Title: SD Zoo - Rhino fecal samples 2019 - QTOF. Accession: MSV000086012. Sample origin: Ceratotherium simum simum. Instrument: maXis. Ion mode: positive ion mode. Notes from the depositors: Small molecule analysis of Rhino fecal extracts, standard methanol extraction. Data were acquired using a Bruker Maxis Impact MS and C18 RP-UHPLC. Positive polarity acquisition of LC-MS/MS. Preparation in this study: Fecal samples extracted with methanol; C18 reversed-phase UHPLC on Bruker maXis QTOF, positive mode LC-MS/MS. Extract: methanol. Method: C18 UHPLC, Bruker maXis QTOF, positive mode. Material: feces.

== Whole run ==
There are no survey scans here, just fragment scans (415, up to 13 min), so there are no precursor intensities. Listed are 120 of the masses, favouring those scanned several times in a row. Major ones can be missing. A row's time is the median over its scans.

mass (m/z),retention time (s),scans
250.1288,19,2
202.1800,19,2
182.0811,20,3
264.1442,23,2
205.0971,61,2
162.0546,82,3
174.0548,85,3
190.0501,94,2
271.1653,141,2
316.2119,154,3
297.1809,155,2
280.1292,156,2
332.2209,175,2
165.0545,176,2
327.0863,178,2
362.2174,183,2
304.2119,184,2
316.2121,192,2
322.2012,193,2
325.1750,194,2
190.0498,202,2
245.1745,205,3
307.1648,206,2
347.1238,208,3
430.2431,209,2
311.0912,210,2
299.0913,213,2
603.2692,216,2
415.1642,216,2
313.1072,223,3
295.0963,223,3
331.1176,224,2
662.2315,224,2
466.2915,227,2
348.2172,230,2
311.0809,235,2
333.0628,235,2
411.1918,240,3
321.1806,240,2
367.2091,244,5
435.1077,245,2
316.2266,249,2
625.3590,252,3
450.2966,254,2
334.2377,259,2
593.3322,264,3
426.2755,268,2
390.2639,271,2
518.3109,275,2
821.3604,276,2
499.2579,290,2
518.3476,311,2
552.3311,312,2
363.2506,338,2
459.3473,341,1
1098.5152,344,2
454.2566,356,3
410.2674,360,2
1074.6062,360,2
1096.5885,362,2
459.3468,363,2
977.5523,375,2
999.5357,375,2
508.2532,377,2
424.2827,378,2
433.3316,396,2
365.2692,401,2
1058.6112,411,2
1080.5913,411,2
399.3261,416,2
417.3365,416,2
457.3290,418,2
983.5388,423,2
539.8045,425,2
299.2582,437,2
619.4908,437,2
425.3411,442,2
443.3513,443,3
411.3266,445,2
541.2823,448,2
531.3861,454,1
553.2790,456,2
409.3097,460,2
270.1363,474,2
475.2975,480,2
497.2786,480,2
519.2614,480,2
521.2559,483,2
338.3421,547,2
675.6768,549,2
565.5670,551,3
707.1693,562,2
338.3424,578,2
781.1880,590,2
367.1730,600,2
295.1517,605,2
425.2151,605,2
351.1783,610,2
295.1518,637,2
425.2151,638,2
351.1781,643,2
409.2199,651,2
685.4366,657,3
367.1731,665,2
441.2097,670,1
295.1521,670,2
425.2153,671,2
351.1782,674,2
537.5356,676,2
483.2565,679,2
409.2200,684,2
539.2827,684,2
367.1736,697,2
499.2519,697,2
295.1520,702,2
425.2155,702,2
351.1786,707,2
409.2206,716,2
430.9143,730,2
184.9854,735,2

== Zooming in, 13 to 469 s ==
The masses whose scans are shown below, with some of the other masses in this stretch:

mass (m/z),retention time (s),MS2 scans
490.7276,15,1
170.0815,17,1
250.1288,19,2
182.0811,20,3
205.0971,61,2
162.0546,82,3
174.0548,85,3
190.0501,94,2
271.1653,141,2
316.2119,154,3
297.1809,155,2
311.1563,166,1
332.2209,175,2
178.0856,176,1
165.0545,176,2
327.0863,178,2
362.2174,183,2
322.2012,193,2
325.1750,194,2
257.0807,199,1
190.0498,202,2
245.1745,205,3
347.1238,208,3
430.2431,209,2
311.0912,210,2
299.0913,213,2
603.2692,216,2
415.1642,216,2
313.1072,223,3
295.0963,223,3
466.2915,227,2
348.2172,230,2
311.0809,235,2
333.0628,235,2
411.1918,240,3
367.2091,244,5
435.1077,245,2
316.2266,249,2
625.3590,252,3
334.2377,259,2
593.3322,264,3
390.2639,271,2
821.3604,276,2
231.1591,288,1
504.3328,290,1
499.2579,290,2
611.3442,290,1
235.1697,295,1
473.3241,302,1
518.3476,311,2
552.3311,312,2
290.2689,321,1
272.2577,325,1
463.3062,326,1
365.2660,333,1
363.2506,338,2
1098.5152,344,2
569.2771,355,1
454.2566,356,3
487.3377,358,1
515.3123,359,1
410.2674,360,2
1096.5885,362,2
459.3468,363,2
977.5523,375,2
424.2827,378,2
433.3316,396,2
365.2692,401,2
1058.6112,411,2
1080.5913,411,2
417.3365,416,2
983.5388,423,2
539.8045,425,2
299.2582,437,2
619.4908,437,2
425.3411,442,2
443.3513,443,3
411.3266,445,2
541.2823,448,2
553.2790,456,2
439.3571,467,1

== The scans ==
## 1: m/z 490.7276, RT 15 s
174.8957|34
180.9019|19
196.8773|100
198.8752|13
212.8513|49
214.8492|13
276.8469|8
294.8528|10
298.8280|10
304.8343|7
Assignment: Likely inorganic or metal-containing ion. Estimated probability 0.65.

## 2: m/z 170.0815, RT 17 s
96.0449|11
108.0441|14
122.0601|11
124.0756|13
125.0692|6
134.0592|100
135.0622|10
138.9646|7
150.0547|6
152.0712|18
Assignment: Ion C8H12NO3+, likely [M+H]+ of C8H11NO3; structure open. Estimated probability 0.98.
Peak formulas, by exact mass:
152.0712: C8H10NO2+ (loss of H2O)
134.0592: C8H8NO+ (loss of 2 H2O)
124.0756: C7H10NO+ (loss of CH2O2)
122.0601: C7H8NO+ (loss of CH4O2)
108.0441: C6H6NO+ (loss of C2H6O2)
96.0449: C5H6NO+ (loss of C3H6O2)
Chance of each structure for C8H11NO3 [M+H]+:
pyridoxine, Cc1ncc(CO)c(CO)c1O, p=0.18
other, p=0.82

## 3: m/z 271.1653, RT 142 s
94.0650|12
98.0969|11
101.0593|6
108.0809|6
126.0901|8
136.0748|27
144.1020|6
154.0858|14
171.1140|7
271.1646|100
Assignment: Ion C13H23N2O4+, likely [M+H]+ of C13H22N2O4; structure open. Estimated probability 0.76.
Peak formulas, by exact mass:
271.1646: C13H23N2O4+ (precursor)
154.0858: C8H12NO2+
144.1020: C7H14NO2+
136.0748: C8H10NO+
108.0809: C7H10N+
101.0593: C5H9O2+
98.0969: C6H12N+
94.0650: C6H8N+
Chance of each structure for C13H22N2O4 [M+H]+:
O=C(O)CCCCN=CCC=NCCCCC(=O)O (in silico), p=0.10
other, p=0.90

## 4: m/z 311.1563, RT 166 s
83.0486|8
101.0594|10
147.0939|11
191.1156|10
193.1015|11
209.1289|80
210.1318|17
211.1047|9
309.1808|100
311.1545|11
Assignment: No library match. No confident formula. By mass alone: 101.0594 C5H9O2+.

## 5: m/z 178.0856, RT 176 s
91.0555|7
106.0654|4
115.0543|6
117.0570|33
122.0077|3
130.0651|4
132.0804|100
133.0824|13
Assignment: Ion C10H12NO2+, likely [M+H]+ of C10H11NO2; structure open. Estimated probability 1.00.
Peak formulas, by exact mass:
132.0804: C9H10N+ (loss of CH2O2)
117.0570: C8H7N+•
115.0543: C9H7+ (loss of CH5NO2)
Chance of each structure for C10H11NO2 [M+H]+:
1,2,3,4-tetrahydroquinoline-2-carboxylic acid, O=C(O)C1CCc2ccccc2N1, p=0.44
1,2,3,4-tetrahydroquinolin-2-yl formate, O=COC1CCc2ccccc2N1, p=0.04
other, p=0.52

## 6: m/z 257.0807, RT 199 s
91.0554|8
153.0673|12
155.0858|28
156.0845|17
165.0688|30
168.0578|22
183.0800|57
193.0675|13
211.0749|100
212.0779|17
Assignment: Composition C15H13O4+; not identified further. Another ion of the same compound would help confirm this. Estimated probability 0.97.
Peak formulas, by exact mass:
211.0749: C14H11O2+ (loss of CH2O2)
183.0800: C13H11O+ (loss of C2H2O3)
165.0688: C13H9+ (loss of C2H4O4)
155.0858: C12H11+

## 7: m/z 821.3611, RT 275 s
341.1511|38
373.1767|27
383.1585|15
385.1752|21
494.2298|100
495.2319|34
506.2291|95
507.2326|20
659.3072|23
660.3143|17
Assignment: Ion C42H53N4O13+, likely [M+H]+ of C42H52N4O13; structure open. Estimated probability 0.94.
Peak formulas, by exact mass:
659.3072: C36H43N4O8+
385.1752: C21H25N2O5+
383.1585: C21H23N2O5+
373.1767: C20H25N2O5+
341.1511: C22H19N3O+•
Chance of each structure for C42H52N4O13 [M+H]+:
C=CC1=C(C)C(CC2=NC(=C3c4[nH]c(Cc5[nH]c(C=O)c(C)c5CCOC5OC(CO)C(O)C(O)C5O)c(C)c4C(=O)C3C(=O)OC)C(CCC(=O)OC)C2C)NC1=O (in silico), p=0.11
other, p=0.89

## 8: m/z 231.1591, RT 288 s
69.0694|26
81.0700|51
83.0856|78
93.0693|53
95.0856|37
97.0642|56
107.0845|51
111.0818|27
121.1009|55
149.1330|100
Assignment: Tentatively Dodecanedioic acid, O=C(O)CCCCCCCCCCC(=O)O or a related isomer (C12H22O4, [M+H]+). Estimated probability 0.55.
Peak formulas, by exact mass:
149.1330: C11H17+
121.1009: C9H13+
107.0845: C8H11+
97.0642: C6H9O+
95.0856: C7H11+
93.0693: C7H9+
83.0856: C6H11+
81.0700: C6H9+
69.0694: C5H9+

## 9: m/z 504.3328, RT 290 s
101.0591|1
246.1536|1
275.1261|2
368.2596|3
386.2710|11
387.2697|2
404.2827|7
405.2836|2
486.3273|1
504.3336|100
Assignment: Ion formula probably C29H46NO6+. A better scan would help confirm this.

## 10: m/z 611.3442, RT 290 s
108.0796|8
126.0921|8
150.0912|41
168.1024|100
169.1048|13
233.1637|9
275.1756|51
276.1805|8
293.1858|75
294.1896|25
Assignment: Ion C33H47N4O7+, likely [M+H]+ of C33H46N4O7; structure open. Estimated probability 0.78. Class: Tetrapyrroles and derivatives. A better scan would help confirm this.
Peak formulas, by exact mass:
293.1858: C16H25N2O3+
275.1756: C16H23N2O2+
233.1637: C14H21N2O+
168.1024: C9H14NO2+
150.0912: C9H12NO+
126.0921: C7H12NO+
108.0796: C7H10N+

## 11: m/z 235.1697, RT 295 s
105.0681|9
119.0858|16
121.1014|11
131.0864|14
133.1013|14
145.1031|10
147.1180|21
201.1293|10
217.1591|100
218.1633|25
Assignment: Ion C15H23O2+, likely [M+H]+ of C15H22O2; structure open. A better scan would help confirm this. Estimated probability 0.82.
Peak formulas, by exact mass:
217.1591: C15H21O+ (loss of H2O)
133.1013: C10H13+
121.1014: C9H13+
119.0858: C9H11+

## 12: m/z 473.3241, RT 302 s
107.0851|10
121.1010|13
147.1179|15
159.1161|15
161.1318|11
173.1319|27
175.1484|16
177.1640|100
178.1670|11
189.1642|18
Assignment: Composition C29H45O5+; not identified further. Estimated probability 0.95.
Peak formulas, by exact mass:
189.1642: C14H21+
177.1640: C13H21+
175.1484: C13H19+
173.1319: C13H17+
161.1318: C12H17+
159.1161: C12H15+
121.1010: C9H13+
107.0851: C8H11+

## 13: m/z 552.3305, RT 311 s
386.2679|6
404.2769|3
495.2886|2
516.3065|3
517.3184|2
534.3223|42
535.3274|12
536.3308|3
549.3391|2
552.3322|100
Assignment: Ion formula probably C33H46NO6+. Estimated probability 0.58.
Peak formulas, by exact mass:
552.3322: C33H46NO6+ (precursor)
534.3223: C33H44NO5+ (loss of H2O)
386.2679: C24H36NO3+

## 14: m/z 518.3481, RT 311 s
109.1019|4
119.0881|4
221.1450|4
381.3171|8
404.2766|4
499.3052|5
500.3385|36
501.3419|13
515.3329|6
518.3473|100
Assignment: Ion formula probably C30H48NO6+. A better scan would help confirm this. Estimated probability 0.78.
Peak formulas, by exact mass:
518.3473: C30H48NO6+ (precursor)
500.3385: C30H46NO5+ (loss of H2O)
109.1019: C8H13+

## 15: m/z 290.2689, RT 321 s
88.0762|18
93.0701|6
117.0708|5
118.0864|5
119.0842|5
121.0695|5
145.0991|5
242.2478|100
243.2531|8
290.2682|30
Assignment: Ion C16H36NO3+, likely [M+H]+ of C16H35NO3; structure open. Estimated probability 0.78.
Peak formulas, by exact mass:
290.2682: C16H36NO3+ (precursor)
242.2478: C15H32NO+ (loss of CH4O2)
118.0864: C5H12NO2+
93.0701: C7H9+
88.0762: C4H10NO+
Chance of each structure for C16H35NO3 [M+H]+:
N,N-bis(2-hydroxyethyl)dodecan-1-amine oxide, CCCCCCCCCCCC[N+]([O-])(CCO)CCO, p=0.46
other, p=0.54

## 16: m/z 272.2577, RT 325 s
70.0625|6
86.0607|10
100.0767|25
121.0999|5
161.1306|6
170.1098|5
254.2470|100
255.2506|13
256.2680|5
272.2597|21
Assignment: Ion C16H34NO2+, likely [M+H]+ of C16H33NO2; structure open. A better scan would help confirm this. Estimated probability 0.75.
Peak formulas, by exact mass:
272.2597: C16H34NO2+ (precursor)
254.2470: C16H32NO+ (loss of H2O)
86.0607: C4H8NO+

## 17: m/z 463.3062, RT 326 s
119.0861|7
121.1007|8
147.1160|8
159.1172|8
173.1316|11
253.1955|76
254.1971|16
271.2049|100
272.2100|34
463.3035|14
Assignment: Ion C27H43O6+, likely [M+H]+ of C27H42O6; structure open. Estimated probability 0.93.
Peak formulas, by exact mass:
463.3035: C27H43O6+ (precursor)
271.2049: C19H27O+
253.1955: C19H25+
173.1316: C13H17+
159.1172: C12H15+
147.1160: C11H15+
121.1007: C9H13+
119.0861: C9H11+

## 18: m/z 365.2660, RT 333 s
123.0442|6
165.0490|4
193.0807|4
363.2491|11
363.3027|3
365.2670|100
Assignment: Ion formula probably C20H38NaO4+.

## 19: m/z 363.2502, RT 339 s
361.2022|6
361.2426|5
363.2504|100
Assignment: Ion formula probably C20H36NaO4+. A better scan would help confirm this.

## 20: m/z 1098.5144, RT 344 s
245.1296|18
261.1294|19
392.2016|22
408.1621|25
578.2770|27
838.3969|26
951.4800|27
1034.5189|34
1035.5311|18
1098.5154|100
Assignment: Composition C56H76N9O10S2+; not identified further. Estimated probability 0.92.
Peak formulas, by exact mass:
1098.5154: C56H76N9O10S2+ (precursor)
1035.5311: C56H75N8O9S+ (loss of HNOS)

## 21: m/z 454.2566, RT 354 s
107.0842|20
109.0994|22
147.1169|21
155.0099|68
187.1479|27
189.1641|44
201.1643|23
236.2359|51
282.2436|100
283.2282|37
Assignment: Ion formula probably C20H41NO8P+. Estimated probability 0.62.
Peak formulas, by exact mass:
282.2436: C17H32NO2+
236.2359: C16H30N+
201.1643: C15H21+
189.1641: C14H21+
187.1479: C14H19+
155.0099: C3H8O5P+
147.1169: C11H15+

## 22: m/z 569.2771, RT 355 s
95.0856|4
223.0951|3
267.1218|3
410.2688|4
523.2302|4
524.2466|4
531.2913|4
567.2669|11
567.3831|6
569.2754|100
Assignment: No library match. No confident formula. By mass alone: 95.0856 C7H11+.

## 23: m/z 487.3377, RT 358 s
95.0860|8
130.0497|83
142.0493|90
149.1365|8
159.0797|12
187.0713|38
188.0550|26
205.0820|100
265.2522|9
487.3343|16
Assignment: Ion C25H47N2O7+, likely [M+H]+ of C25H46N2O7; structure open. Estimated probability 0.80.
Peak formulas, by exact mass:
265.2522: C18H33O+
205.0820: C7H13N2O5+
188.0550: C7H10NO5+
187.0713: C7H11N2O4+
159.0797: C11H11O+
142.0493: C6H8NO3+
130.0497: C5H8NO3+
95.0860: C7H11+
Chance of each structure for C25H46N2O7 [M+H]+:
CCCCCCC(O)CCCCCCCCCCC(=O)NC(CCC(=O)NCC(=O)O)C(=O)O (in silico), p=0.17
other, p=0.83

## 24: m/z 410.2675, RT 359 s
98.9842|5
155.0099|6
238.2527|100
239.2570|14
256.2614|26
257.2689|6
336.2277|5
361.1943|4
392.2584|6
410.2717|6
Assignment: Ion C19H41NO6P+, likely [M+H]+ of C19H40NO6P; structure open. A better scan would help confirm this. Estimated probability 0.74.
Peak formulas, by exact mass:
238.2527: C16H32N+
155.0099: C3H8O5P+
98.9842: H4O4P+

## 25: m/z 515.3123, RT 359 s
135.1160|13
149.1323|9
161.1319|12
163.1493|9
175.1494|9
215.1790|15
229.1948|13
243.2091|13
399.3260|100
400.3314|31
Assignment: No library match. No confident formula. By mass alone: 161.1319 C12H17+, 149.1323 C11H17+, 135.1160 C10H15+.

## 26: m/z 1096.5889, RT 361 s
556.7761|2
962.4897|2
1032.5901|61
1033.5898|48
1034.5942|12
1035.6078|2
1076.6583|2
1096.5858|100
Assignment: Ion formula probably C56H83N9NaO10S+.

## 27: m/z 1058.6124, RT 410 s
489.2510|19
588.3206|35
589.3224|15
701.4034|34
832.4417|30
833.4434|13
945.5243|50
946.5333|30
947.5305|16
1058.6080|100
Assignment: Ion C56H84N9O9S+, likely [M+H]+ of C56H83N9O9S; structure open. Estimated probability 0.90. Class: Carboxylic acids and derivatives.
Peak formulas, by exact mass:
1058.6080: C56H84N9O9S+ (precursor)
945.5243: C50H73N8O8S+
Chance of each structure for C56H83N9O9S [M+H]+:
Cyclolinopeptide B, CCC(C)C1NC(=O)C(C(C)C)NC(=O)C(Cc2ccccc2)NC(=O)C(Cc2ccccc2)NC(=O)C2CCCN2C(=O)C2CCCN2C(=O)C(C(C)CC)NC(=O)C(CC(C)C)NC(=O)C(CCSC)NC1=O, p=0.47
CCC(C)C1NC(=O)C(CCSC)NC(=O)C(C(C)CC)NC(=O)C(C(C)C)NC(=O)C(Cc2ccccc2)NC(=O)C(Cc2ccccc2)NC(=O)C2CCCN2C(=O)C2CCCN2C(=O)C(C(C)CC)NC1=O, p=0.13
other, p=0.40

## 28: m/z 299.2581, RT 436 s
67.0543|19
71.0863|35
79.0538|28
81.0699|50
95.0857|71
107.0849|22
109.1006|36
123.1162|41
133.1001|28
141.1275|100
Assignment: [M+H]+ of C18H34O3; best candidate, uncertain: 10-Oxooctadecanoic acid, CCCCCCCCC(=O)CCCCCCCCC(=O)O. Estimated probability 0.65. Class: Fatty Acyls.
Peak formulas, by exact mass:
141.1275: C9H17O+
133.1001: C10H13+
123.1162: C9H15+
109.1006: C8H13+
107.0849: C8H11+
95.0857: C7H11+
81.0699: C6H9+
79.0538: C6H7+
71.0863: C5H11+
67.0543: C5H7+
Chance of each structure for C18H34O3 [M+H]+:
10-Oxooctadecanoic acid, CCCCCCCCC(=O)CCCCCCCCC(=O)O, p=0.65
other, p=0.35

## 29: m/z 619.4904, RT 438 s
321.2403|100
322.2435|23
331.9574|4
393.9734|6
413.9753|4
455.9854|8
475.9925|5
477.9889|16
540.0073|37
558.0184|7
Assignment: Appears at about the same time as scan 28, and the two masses fit one molecule, C18H34O3, as [M+H]+ there and [2M+Na]+ here. So this ion is probably C36H68NaO6+.
Peak formulas, by exact mass:
321.2403: C18H34NaO3+

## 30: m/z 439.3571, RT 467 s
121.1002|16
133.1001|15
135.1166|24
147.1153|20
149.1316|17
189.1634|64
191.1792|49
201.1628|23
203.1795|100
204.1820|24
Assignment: Composition C30H47O2+; not identified further. Estimated probability 1.00. Class: Prenol lipids.
Peak formulas, by exact mass:
203.1795: C15H23+
201.1628: C15H21+
191.1792: C14H23+
189.1634: C14H21+
149.1316: C11H17+
135.1166: C10H15+
133.1001: C10H13+
121.1002: C9H13+

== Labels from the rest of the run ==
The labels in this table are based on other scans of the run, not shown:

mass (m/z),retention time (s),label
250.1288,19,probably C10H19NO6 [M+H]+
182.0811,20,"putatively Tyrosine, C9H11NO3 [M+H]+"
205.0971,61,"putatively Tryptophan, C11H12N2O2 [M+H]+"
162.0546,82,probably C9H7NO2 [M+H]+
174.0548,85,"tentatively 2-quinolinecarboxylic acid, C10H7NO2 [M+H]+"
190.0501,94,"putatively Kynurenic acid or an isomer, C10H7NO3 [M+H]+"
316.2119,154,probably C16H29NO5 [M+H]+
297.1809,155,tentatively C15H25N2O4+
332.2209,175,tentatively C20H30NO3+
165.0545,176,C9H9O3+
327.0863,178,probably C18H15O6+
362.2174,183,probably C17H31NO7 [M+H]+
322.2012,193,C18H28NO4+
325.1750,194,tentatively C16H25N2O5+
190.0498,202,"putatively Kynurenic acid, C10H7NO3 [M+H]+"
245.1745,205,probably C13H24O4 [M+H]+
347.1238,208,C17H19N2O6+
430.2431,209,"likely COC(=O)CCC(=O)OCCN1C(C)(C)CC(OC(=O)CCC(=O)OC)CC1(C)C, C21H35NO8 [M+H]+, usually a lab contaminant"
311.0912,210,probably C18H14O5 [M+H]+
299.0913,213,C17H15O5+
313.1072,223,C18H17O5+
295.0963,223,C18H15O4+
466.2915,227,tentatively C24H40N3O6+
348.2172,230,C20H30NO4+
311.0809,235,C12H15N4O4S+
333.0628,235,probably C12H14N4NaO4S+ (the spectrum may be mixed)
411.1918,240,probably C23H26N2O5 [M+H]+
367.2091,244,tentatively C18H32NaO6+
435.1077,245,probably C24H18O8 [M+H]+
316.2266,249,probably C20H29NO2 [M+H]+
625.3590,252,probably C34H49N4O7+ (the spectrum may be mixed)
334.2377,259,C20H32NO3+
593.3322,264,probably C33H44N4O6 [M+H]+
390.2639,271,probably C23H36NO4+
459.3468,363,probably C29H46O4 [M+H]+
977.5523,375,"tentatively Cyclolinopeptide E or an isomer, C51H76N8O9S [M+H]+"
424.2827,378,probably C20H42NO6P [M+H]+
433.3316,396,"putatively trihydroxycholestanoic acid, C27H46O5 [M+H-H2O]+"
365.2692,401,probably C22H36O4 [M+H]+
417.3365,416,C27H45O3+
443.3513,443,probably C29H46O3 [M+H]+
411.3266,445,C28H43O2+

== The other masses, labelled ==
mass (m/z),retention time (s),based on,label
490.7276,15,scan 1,probably an inorganic or metal-containing ion
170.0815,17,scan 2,probably C8H11NO3 [M+H]+
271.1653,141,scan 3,probably C13H22N2O4 [M+H]+
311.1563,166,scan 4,unknown
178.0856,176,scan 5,probably C10H11NO2 [M+H]+
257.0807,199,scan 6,probably C15H13O4+
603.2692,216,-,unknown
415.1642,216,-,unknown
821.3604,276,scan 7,probably C42H52N4O13 [M+H]+
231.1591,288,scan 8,"tentatively Dodecanedioic acid or an isomer, C12H22O4 [M+H]+"
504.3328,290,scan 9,tentatively C29H46NO6+
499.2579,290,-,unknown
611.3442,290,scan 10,probably C33H46N4O7 [M+H]+
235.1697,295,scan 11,probably C15H22O2 [M+H]+
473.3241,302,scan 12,C29H45O5+
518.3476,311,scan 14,tentatively C30H48NO6+
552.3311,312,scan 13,tentatively C33H46NO6+
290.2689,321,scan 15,probably C16H35NO3 [M+H]+
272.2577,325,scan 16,probably C16H33NO2 [M+H]+
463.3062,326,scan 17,probably C27H42O6 [M+H]+
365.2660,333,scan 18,tentatively C20H38NaO4+
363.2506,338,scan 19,tentatively C20H36NaO4+
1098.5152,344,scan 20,C56H76N9O10S2+
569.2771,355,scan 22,unknown
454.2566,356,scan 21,tentatively C20H41NO8P+
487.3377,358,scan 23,probably C25H46N2O7 [M+H]+
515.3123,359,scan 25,unknown
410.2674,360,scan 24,probably C19H40NO6P [M+H]+
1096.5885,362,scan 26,tentatively C56H83N9NaO10S+
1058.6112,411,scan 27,probably C56H83N9O9S [M+H]+
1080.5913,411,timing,probably [M+Na]+ of the molecule that gives 1058.6112 (C56H83N9O9S)
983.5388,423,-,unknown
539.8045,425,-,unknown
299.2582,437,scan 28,"tentatively 10-Oxooctadecanoic acid, C18H34O3 [M+H]+"
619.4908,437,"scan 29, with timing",probably [2M+Na]+ of the molecule that gives 299.2582 (tentatively 10-Oxooctadecanoic acid)
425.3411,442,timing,probably [M+H-H2O]+ of the molecule that gives 443.3513 (C29H46O3)
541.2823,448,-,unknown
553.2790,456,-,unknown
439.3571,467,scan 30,C30H47O2+

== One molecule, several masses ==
- At 411 s, 2 masses probably come from one molecule, C56H83N9O9S: 1058.6112 [M+H]+ and 1080.5913 [M+Na]+.
- At 437 s, 2 masses probably come from one molecule, tentatively 10-Oxooctadecanoic acid (C18H34O3): 299.2582 [M+H]+ and 619.4908 [2M+Na]+.
- At 443 s, 2 masses probably come from one molecule, C29H46O3: 443.3513 [M+H]+ and 425.3411 [M+H-H2O]+.